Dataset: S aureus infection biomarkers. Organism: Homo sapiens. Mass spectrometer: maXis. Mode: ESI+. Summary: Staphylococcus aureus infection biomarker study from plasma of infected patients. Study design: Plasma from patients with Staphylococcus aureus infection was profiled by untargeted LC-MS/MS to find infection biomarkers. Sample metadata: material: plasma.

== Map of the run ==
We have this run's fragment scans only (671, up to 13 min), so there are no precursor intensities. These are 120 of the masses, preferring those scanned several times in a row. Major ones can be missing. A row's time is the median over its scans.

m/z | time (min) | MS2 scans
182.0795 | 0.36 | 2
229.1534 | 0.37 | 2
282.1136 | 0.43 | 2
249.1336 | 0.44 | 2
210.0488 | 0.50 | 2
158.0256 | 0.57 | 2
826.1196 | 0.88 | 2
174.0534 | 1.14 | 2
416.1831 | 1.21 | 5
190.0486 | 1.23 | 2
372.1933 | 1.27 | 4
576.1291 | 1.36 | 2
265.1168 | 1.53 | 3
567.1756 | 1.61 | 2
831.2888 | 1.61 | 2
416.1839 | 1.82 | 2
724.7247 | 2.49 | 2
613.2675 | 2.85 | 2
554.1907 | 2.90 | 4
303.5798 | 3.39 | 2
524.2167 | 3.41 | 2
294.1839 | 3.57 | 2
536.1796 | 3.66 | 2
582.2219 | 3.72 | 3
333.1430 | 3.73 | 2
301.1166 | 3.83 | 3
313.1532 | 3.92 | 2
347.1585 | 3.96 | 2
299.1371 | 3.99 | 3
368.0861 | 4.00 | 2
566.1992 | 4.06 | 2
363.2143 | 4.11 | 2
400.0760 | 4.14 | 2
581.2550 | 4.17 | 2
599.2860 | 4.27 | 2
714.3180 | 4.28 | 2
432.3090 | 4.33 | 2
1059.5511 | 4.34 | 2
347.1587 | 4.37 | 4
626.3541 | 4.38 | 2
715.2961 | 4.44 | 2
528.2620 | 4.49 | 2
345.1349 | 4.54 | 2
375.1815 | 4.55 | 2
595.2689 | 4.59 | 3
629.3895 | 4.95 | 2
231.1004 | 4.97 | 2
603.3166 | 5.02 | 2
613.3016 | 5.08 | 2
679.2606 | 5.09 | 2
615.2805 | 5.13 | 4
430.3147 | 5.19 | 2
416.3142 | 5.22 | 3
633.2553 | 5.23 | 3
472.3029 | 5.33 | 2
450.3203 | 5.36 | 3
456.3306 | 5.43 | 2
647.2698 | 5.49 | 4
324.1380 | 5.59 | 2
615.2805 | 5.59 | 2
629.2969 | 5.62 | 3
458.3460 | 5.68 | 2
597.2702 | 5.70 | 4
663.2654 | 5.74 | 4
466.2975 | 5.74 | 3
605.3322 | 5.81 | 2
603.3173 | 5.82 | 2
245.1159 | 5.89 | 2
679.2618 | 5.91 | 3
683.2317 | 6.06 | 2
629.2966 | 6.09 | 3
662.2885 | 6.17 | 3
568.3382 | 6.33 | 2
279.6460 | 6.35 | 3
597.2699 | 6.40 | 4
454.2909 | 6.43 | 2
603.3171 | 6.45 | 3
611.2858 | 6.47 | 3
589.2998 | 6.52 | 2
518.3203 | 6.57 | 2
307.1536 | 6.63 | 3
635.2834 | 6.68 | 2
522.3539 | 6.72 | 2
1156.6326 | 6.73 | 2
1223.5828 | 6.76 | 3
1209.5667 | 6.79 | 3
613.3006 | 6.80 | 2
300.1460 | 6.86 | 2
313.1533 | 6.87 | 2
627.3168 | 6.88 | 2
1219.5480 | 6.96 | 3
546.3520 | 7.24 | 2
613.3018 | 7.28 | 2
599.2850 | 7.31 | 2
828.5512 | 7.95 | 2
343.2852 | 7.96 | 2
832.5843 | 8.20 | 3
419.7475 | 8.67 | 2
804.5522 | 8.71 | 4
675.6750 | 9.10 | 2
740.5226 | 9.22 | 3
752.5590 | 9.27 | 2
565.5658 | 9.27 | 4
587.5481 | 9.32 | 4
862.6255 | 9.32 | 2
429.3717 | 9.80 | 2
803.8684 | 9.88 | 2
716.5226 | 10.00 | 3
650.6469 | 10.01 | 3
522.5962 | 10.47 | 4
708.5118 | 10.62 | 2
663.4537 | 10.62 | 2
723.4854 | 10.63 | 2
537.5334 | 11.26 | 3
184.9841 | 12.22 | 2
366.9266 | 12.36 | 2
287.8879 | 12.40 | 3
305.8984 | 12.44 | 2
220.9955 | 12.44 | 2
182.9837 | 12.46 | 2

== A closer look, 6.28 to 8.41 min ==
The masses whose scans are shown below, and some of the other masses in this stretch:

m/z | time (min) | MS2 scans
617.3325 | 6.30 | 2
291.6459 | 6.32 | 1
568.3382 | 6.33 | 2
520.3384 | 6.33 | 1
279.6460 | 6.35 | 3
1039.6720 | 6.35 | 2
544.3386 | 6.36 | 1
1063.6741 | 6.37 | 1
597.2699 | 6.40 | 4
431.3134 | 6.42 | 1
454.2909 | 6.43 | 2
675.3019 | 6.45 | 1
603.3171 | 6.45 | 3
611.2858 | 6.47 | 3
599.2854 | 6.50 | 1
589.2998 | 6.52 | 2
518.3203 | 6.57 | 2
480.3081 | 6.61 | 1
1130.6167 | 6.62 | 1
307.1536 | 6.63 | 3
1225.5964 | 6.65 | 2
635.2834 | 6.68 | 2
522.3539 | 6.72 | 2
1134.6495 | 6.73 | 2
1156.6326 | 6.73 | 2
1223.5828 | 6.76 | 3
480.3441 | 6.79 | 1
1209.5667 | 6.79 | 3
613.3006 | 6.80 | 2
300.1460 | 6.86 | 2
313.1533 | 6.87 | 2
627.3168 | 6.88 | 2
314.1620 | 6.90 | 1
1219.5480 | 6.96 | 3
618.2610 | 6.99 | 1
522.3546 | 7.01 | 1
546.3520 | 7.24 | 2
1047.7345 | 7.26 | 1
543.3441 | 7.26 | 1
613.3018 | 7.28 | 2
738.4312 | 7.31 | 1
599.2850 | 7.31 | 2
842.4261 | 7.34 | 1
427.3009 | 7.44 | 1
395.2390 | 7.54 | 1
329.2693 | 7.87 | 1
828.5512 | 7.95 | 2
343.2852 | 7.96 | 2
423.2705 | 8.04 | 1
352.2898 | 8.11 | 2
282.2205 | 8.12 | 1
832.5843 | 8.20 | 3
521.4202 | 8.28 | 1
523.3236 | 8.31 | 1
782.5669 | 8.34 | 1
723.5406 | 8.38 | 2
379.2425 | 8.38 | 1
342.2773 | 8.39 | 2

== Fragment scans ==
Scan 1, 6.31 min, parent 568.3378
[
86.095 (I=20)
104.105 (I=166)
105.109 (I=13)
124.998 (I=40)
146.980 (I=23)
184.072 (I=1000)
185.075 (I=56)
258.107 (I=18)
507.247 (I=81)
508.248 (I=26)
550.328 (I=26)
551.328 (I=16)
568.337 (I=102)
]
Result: Fragment formulas: 184.072 C5H15NO4P+, 124.998 C2H6O4P+, 104.105 C5H14NO+. Probably LPC 22:6, C30H50NO7P, as [M+H]+. Estimated probability 0.86.

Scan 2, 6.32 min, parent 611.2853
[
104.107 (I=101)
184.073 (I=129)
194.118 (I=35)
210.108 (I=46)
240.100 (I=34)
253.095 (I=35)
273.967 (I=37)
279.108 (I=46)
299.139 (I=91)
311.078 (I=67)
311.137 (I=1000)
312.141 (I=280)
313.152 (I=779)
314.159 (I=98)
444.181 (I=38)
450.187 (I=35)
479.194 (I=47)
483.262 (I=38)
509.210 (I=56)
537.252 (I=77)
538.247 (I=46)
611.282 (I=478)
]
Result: C35H39N4O6+; most likely C35H38N4O6 as [M+H]+. No structure assigned. Estimated probability 0.70.

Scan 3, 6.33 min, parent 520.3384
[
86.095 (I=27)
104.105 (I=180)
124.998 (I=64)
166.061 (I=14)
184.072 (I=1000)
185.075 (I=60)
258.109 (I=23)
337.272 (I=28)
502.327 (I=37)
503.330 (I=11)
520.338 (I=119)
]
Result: lysophosphatidylcholine; LPC 18:2; C26H50NO7P; [M+H]+.

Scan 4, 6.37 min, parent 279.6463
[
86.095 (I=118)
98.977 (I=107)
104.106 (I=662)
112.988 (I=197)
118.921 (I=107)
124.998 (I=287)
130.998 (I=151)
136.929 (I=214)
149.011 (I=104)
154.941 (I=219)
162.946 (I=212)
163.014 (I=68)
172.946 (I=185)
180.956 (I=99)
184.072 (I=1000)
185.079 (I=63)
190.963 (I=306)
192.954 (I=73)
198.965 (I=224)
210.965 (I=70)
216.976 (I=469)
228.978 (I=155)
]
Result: Unassigned.

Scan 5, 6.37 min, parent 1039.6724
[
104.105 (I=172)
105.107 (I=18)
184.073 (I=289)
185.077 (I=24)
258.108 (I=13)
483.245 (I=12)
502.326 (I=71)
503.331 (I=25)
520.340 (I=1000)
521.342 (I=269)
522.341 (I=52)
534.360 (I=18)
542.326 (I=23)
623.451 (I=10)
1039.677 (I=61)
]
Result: Comes out with scan 3, and the two masses fit one molecule, C26H50NO7P, as [M+H]+ there and [2M+H]+ here. That would make the ion C52H101N2O14P2+.

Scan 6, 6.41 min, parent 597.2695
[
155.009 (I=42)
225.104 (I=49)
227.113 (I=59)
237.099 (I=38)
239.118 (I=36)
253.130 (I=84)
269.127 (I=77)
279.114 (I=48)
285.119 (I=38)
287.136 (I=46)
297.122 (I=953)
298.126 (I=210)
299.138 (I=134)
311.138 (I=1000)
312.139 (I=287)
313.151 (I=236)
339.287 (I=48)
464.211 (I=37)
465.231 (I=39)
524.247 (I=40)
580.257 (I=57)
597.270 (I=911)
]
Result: C34H37N4O6+; most likely C34H36N4O6 as [M+H]+. No structure assigned. Estimated probability 0.90.
Possible structures for C34H36N4O6 [M+H]+ (probability): 0.05 C=CC1=C(C)C(C=c2[nH]c(=Cc3[nH]c(C=C4NC(=O)C(C)=C4C=C)c(C)c3CCC(=O)O)c(CCC(=O)OC)c2C)=NC1=O (in silico) | 0.05 C=CC1=C(C)C(C=c2[nH]c(=Cc3[nH]c(C=C4NC(=O)C(C)=C4C=C)c(C)c3CCC(=O)OC)c(CCC(=O)O)c2C)=NC1=O (in silico) | 0.90 other

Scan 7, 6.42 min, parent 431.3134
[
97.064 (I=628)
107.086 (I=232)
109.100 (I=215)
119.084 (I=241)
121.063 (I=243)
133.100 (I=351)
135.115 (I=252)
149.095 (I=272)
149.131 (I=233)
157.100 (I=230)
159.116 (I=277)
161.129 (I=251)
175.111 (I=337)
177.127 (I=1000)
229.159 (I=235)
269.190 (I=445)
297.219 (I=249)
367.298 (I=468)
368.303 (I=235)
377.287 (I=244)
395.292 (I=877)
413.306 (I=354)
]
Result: Assigned ions: 395.292 C27H39O2+, 367.298 C26H39O+, 177.127 C12H17O+, 97.064 C6H9O+. C27H42O4, seen as [M+H]+; assigned to CC(CCCC(C)C1CCC2C3C(O)CC4=CC(=O)CCC4(C)C3CCC12C)C(=O)O. Estimated probability 0.91. Likely class: Steroids and steroid derivatives.
Possible structures for C27H42O4 [M+H]+ (probability): 0.91 CC(CCCC(C)C1CCC2C3C(O)CC4=CC(=O)CCC4(C)C3CCC12C)C(=O)O | 0.09 other

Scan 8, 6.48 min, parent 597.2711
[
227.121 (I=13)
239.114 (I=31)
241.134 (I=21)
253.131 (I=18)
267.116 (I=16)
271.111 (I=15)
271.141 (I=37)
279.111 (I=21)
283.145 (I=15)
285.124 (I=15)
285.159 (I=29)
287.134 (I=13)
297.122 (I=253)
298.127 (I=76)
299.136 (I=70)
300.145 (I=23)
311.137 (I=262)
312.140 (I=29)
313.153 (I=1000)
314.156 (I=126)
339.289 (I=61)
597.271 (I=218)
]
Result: C34H37N4O6+; most likely C34H36N4O6 as [M+H]+. No structure assigned. Estimated probability 0.85. Likely class: Tetrapyrroles and derivatives. This scan alone may not settle the call.

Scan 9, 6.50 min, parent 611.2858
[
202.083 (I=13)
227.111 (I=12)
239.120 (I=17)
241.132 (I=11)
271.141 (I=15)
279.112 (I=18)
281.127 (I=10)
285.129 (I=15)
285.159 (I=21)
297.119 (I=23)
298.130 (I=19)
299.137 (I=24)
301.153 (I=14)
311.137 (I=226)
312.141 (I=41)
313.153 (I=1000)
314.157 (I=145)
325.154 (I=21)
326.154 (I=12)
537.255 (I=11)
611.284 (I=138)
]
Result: C33H40N4NaO6+; most likely C33H40N4O6 as [M+Na]+. No structure assigned. Estimated probability 0.90. Likely class: Tetrapyrroles and derivatives. This ion alone may not settle the call.

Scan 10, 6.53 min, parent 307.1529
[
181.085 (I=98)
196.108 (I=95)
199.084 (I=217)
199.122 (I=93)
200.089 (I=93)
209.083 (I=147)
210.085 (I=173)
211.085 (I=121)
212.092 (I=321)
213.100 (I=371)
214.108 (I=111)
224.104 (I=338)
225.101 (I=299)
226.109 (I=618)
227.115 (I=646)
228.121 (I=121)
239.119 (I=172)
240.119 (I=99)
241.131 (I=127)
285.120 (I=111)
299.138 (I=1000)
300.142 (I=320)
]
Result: Likely metal adduct ion. Estimated probability 0.74.

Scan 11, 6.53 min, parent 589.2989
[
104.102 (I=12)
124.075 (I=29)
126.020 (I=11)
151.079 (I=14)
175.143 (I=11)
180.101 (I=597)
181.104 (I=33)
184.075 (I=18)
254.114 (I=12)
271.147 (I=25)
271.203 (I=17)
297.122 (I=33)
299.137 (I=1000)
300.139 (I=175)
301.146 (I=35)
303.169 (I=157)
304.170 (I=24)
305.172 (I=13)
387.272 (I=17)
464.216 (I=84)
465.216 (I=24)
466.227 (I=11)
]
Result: Appears at about the same time as scan 9, and the two masses fit one molecule, C33H40N4O6, as [M+Na]+ there and [M+H]+ here. Fragments: 299.137 C17H19N2O3+, 180.101 C10H14NO2+. [M+H]+ of C33H40N4O6; a weak lead is C=CC1=C(C)C(Cc2[nH]c(Cc3[nH]c(C=C4NC(=O)C(C)=C4CC)c(C)c3CCC(=O)O)c(CCC(=O)O)c2C)NC1=O or something close to it. Estimated probability 0.51. Likely class: Tetrapyrroles and derivatives.

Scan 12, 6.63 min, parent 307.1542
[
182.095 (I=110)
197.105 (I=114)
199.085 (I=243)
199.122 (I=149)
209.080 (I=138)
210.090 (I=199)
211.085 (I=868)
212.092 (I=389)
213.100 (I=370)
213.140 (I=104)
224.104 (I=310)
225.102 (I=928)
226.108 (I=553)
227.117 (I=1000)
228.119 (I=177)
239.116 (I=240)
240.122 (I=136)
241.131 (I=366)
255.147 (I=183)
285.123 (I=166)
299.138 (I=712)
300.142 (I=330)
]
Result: Likely metal adduct ion. Estimated probability 0.74.

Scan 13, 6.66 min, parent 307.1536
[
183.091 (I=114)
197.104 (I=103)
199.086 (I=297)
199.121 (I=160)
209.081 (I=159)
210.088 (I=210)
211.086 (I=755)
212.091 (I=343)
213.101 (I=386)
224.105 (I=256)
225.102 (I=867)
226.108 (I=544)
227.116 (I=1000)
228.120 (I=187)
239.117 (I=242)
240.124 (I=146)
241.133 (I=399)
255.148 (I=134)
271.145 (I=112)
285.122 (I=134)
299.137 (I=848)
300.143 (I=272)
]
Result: Likely metal adduct ion. Estimated probability 0.74.

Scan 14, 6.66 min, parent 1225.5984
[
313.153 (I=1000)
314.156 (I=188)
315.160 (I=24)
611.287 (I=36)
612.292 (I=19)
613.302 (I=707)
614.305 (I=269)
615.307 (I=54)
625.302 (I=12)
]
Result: Tentative composition C70H81N8O12+. This ion alone may not settle the call.

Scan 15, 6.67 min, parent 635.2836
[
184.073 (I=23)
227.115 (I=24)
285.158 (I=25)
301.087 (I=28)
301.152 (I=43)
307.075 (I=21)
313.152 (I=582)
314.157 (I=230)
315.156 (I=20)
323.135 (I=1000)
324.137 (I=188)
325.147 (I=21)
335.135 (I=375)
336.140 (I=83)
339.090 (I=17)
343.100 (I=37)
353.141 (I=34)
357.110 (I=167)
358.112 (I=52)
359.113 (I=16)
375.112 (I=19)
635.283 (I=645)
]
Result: C35H40N4NaO6+; most likely C35H40N4O6 as [M+Na]+. No structure assigned. Estimated probability 0.89. Likely class: Tetrapyrroles and derivatives.
Possible structures for C35H40N4O6 [M+Na]+ (probability): 0.24 C=CC1=C(C)C(=Cc2[nH]c(Cc3[nH]c(C=C4NC(=O)C(C)=C4C=C)c(C)c3CCC(=O)OC)c(CCC(=O)OC)c2C)NC1=O | 0.19 C=CC1=C(C)C(=O)NC1=Cc1[nH]c(Cc2[nH]c(C=C3NC(=O)C(C)=C3C=C)c(C)c2CCC(=O)OC)c(CCC(=O)OC)c1C | 0.06 C=CC1=C(C)C(=O)NC1=Cc1[nH]c(Cc2[nH]c(C=C3NC(=O)C(C)=C3C=C)c(C)c2CC(C)C(=O)O)c(CC(C)C(=O)O)c1C | 0.05 C=CC1=C(C)C(=Cc2[nH]c(Cc3[nH]c(C=C4NC(=O)C(C=C)=C4C)c(C)c3CCC(=O)OC)c(CCC(=O)OC)c2C)NC1=O | 0.46 other

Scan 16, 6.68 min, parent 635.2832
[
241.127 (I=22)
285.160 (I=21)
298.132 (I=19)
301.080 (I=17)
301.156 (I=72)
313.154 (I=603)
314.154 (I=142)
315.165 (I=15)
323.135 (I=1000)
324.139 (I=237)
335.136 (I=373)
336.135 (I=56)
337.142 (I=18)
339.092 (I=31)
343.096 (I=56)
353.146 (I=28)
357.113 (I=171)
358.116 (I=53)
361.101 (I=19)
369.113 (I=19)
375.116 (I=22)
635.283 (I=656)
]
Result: C35H40N4NaO6+; most likely C35H40N4O6 as [M+Na]+. No structure assigned. Estimated probability 0.89.
Possible structures for C35H40N4O6 [M+Na]+ (probability): 0.24 C=CC1=C(C)C(=Cc2[nH]c(Cc3[nH]c(C=C4NC(=O)C(C)=C4C=C)c(C)c3CCC(=O)OC)c(CCC(=O)OC)c2C)NC1=O | 0.19 C=CC1=C(C)C(=O)NC1=Cc1[nH]c(Cc2[nH]c(C=C3NC(=O)C(C)=C3C=C)c(C)c2CCC(=O)OC)c(CCC(=O)OC)c1C | 0.06 C=CC1=C(C)C(=O)NC1=Cc1[nH]c(Cc2[nH]c(C=C3NC(=O)C(C)=C3C=C)c(C)c2CC(C)C(=O)O)c(CC(C)C(=O)O)c1C | 0.05 C=CC1=C(C)C(=Cc2[nH]c(Cc3[nH]c(C=C4NC(=O)C(C=C)=C4C)c(C)c3CCC(=O)OC)c(CCC(=O)OC)c2C)NC1=O | 0.46 other

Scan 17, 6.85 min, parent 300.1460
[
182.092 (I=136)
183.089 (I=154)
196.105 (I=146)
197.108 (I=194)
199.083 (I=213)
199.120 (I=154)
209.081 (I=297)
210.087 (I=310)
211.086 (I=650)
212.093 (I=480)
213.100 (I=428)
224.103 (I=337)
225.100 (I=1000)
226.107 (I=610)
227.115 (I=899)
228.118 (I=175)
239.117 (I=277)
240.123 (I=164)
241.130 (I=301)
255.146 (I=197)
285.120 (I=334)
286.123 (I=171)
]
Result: Mass differences fit C2H4O2 to 240.123, C3H9NO2 to 209.081. Ranked ion formulas (unconfirmed): C13H23N3O3P+ 0.08.

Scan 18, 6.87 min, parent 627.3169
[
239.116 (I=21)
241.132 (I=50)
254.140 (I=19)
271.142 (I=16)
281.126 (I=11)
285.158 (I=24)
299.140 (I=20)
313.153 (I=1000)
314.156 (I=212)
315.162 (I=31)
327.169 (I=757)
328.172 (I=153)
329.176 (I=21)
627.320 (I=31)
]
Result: Tentative composition C36H43N4O6+. Estimated probability 0.88. Likely class: Tetrapyrroles and derivatives.

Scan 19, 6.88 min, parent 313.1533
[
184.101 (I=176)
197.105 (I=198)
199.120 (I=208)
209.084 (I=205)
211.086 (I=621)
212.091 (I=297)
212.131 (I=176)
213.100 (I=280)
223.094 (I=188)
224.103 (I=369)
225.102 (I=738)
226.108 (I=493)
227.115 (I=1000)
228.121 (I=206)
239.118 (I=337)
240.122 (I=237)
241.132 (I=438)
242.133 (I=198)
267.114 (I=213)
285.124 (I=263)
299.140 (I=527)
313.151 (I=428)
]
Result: Fragments: 227.115 C14H15N2O+, 225.102 C14H13N2O+, 211.086 C13H11N2O+. C18H21N2O3+; most likely C18H20N2O3 as [M+H]+. No structure assigned. Estimated probability 0.70.

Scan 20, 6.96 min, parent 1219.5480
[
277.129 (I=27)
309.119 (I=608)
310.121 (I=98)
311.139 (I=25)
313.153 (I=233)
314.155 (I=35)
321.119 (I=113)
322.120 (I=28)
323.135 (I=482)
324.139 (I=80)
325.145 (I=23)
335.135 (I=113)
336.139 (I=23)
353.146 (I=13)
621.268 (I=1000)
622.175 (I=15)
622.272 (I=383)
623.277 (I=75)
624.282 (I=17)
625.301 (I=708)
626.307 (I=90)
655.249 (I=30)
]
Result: The ion is C68H76N8NaO12+. This ion alone may not settle the call. Much of the strong signal is not assigned to this ion.

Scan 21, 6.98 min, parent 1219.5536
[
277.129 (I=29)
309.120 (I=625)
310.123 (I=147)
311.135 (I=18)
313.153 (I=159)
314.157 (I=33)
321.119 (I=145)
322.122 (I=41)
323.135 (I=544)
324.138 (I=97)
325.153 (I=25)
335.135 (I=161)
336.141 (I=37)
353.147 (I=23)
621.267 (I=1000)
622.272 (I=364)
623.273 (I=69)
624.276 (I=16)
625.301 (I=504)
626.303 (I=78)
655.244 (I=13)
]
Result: The ion is C68H76N8NaO12+. This ion alone may not settle the call. Much of the strong signal is not assigned to this ion.

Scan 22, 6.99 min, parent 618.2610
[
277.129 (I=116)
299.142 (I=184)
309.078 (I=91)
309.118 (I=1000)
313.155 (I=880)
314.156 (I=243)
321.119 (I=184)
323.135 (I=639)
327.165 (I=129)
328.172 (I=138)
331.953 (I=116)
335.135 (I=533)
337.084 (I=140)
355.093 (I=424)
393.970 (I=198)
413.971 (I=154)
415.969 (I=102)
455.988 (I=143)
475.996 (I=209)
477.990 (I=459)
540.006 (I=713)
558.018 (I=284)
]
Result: Tentative composition C35H37N3NaO6+. This ion alone may not settle the call. Estimated probability 0.72.

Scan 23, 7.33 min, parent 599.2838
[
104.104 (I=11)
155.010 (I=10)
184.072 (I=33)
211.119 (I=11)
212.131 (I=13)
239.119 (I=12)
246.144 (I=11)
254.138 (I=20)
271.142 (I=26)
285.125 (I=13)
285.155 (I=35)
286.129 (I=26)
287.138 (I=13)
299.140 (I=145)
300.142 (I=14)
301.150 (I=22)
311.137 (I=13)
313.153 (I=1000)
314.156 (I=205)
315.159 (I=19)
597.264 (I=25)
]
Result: C34H39N4O6+; most likely C34H38N4O6 as [M+H]+. No structure assigned. Estimated probability 0.91.
Possible structures for C34H38N4O6 [M+H]+ (probability): 0.21 C=CC1=C(C)C(=Cc2[nH]c(Cc3[nH]c(C=C4NC(=O)C(C)=C4C=C)c(C)c3CCC(=O)O)c(CCC(=O)OC)c2C)NC1=O | 0.07 C=CC1=C(C)C(=Cc2[nH]c(Cc3[nH]c(C=C4NC(=O)C(C)=C4C=C)c(C)c3CCC(=O)OC)c(CCC(=O)O)c2C)NC1=O | 0.07 C=CC1=C(C)C(=O)NC1=Cc1[nH]c(Cc2[nH]c(C=C3NC(=O)C(C)=C3C=C)c(C)c2CCC(=O)OC)c(CCC(=O)O)c1C | 0.06 COc1cc(-c2ccc(N(C)CCN(C)c3ccc(-c4cc(OC)c(C(C)=O)c(OC)c4)nc3)cn2)cc(OC)c1C(C)=O | 0.04 C=CC1=C(C)C(=Cc2[nH]c(Cc3[nH]c(C=C4NC(=O)C(C=C)=C4C)c(C)c3CCC(=O)OC)c(CCC(=O)O)c2C)NC1=O | 0.55 other

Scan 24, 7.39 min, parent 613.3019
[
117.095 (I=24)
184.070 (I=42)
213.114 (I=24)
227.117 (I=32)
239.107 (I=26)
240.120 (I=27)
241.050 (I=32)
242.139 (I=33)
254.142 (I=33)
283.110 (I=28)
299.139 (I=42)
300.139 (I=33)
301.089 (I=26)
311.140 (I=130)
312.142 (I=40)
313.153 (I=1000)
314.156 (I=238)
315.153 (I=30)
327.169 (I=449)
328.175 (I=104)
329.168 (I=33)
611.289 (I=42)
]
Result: C35H41N4O6+; most likely C35H40N4O6 as [M+H]+. No structure assigned. Estimated probability 0.84. Likely class: Tetrapyrroles and derivatives.
Possible structures for C35H40N4O6 [M+H]+ (probability): 0.17 C=CC1=C(C)C(=Cc2[nH]c(Cc3[nH]c(C=C4NC(=O)C(C)=C4C=C)c(C)c3CCC(=O)OC)c(CCC(=O)OC)c2C)NC1=O | 0.08 C=CC1=C(C)C(=C(C)c2[nH]c(C(C)c3[nH]c(C=C4NC(=O)C(C)=C4C=C)c(C)c3CCC(=O)O)c(CCC(=O)O)c2C)NC1=O | 0.75 other

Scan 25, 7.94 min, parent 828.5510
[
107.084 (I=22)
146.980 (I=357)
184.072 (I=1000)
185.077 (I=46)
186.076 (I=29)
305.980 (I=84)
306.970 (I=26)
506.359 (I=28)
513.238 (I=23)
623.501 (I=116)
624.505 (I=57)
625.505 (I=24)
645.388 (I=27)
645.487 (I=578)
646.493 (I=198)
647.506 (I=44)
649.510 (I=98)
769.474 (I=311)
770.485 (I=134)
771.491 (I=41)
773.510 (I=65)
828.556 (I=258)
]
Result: Mass differences fit C3H9N to 769.474. Tentative composition C46H80NNaO8P+. Estimated probability 0.89.

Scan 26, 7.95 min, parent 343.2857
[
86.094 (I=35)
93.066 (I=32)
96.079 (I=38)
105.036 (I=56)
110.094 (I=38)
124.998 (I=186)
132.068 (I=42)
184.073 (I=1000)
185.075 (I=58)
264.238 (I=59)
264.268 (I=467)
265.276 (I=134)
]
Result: Ranked ion formulas (unconfirmed): C21H35N4+ 0.10.

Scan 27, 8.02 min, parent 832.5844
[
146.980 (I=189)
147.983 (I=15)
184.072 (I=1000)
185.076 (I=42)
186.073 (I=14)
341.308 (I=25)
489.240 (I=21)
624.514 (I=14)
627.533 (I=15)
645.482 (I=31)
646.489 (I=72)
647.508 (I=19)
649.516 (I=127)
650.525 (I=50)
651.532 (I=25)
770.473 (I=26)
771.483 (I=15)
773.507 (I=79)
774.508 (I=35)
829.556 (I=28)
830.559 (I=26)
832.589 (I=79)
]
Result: Assigned product ions: 773.507 C43H75NaO8P+, 146.980 C2H5NaO4P+. Tentative composition C46H84NNaO8P+. Estimated probability 0.61. Likely class: Glycerophospholipids.

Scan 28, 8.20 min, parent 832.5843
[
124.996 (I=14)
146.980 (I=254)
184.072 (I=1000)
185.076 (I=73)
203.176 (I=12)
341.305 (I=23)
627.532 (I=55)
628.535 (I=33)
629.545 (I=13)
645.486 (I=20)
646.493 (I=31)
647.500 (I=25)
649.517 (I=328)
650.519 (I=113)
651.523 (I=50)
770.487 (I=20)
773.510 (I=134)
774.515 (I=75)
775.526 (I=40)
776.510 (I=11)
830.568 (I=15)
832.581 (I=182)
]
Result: Mass differences fit C3H9N to 773.510. Assigned ions: 773.510 C43H75NaO8P+, 146.980 C2H5NaO4P+. Tentative composition C46H84NNaO8P+. Estimated probability 0.61. Likely class: Glycerophospholipids.

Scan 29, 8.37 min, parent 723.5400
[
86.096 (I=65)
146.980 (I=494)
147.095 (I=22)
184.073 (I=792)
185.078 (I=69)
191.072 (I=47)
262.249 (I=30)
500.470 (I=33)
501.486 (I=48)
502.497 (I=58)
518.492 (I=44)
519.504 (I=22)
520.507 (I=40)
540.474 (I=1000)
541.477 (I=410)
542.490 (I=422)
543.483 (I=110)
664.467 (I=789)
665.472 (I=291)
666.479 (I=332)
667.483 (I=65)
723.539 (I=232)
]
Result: C39H77N2NaO6P+; most likely C39H77N2O6P as [M+Na]+. No structure assigned. Estimated probability 0.94. Likely class: Sphingolipids.

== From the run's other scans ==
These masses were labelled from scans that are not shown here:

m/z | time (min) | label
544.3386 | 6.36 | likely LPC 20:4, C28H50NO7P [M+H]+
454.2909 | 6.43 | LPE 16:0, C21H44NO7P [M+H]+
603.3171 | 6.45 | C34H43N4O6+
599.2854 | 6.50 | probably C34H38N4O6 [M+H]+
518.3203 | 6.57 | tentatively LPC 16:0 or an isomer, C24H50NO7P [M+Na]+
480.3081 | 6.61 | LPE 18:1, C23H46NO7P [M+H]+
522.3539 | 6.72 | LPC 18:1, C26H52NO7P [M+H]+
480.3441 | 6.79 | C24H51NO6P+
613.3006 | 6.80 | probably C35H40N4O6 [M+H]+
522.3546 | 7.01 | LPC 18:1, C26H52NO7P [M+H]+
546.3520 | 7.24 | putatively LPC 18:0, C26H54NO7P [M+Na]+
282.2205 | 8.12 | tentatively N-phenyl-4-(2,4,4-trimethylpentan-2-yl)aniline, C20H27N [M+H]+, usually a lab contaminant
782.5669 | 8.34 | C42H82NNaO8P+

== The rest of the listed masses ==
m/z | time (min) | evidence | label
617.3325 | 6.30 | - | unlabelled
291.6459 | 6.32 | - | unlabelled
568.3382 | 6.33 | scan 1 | likely LPC 22:6, C30H50NO7P [M+H]+
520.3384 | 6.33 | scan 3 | LPC 18:2, C26H50NO7P [M+H]+
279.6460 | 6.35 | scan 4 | unlabelled
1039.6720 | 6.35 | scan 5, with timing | probably [2M+H]+ of the molecule that gives 520.3384 (LPC 18:2)
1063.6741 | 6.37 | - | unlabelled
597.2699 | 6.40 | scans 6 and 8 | probably C34H36N4O6 [M+H]+
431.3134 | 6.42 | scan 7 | CC(CCCC(C)C1CCC2C3C(O)CC4=CC(=O)CCC4(C)C3CCC12C)C(=O)O, C27H42O4 [M+H]+
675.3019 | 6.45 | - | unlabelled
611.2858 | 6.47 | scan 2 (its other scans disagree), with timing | probably C35H38N4O6 [M+H]+, though it may just be [M+Na]+ of the molecule that gives 589.2998 (C33H40N4O6)
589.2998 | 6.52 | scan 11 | tentatively C=CC1=C(C)C(Cc2[nH]c(Cc3[nH]c(C=C4NC(=O)C(C)=C4CC)c(C)c3CCC(=O)O)c(CCC(=O)O)c2C)NC1=O or an isomer, C33H40N4O6 [M+H]+
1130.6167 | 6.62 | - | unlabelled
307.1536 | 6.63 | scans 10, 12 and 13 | probably a metal adduct ion
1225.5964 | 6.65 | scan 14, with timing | probably [2M+H]+ of the molecule that gives 635.2834 (C35H40N4O6)
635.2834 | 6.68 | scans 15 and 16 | probably C35H40N4O6 [M+Na]+
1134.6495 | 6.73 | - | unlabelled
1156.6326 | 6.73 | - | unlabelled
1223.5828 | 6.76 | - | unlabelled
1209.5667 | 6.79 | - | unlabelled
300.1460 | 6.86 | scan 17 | unlabelled
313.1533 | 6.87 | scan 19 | probably C18H20N2O3 [M+H]+
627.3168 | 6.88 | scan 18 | tentatively C36H43N4O6+
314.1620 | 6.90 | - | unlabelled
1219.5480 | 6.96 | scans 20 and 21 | probably C68H76N8NaO12+ (the spectrum may be mixed)
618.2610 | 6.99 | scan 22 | tentatively C35H37N3NaO6+
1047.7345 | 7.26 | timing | probably [2M+H]+ of the molecule that gives 546.3520 (putatively LPC 18:0)
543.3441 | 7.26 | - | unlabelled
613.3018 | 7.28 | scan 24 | probably C35H40N4O6 [M+H]+
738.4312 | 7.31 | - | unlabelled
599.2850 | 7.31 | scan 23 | probably C34H38N4O6 [M+H]+
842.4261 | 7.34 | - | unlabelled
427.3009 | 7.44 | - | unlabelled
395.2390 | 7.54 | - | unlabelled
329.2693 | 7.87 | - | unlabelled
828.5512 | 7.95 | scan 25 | tentatively C46H80NNaO8P+
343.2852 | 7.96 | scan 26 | unlabelled
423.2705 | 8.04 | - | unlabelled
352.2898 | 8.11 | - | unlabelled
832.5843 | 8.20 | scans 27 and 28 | tentatively C46H84NNaO8P+
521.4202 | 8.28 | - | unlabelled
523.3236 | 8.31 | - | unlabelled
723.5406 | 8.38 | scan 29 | probably C39H77N2O6P [M+Na]+
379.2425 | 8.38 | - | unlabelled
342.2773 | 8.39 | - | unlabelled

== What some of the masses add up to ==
- At 6.33 min, 2 masses probably come from one molecule, LPC 18:2 (C26H50NO7P): 520.3384 [M+H]+ and 1039.6720 [2M+H]+.
- At 6.68 min, 2 masses probably come from one molecule, C35H40N4O6: 635.2834 [M+Na]+ and 1225.5964 [2M+H]+.
- At 7.24 min, 2 masses probably come from one molecule, putatively LPC 18:0 (C26H54NO7P): 546.3520 [M+Na]+ and 1047.7345 [2M+H]+.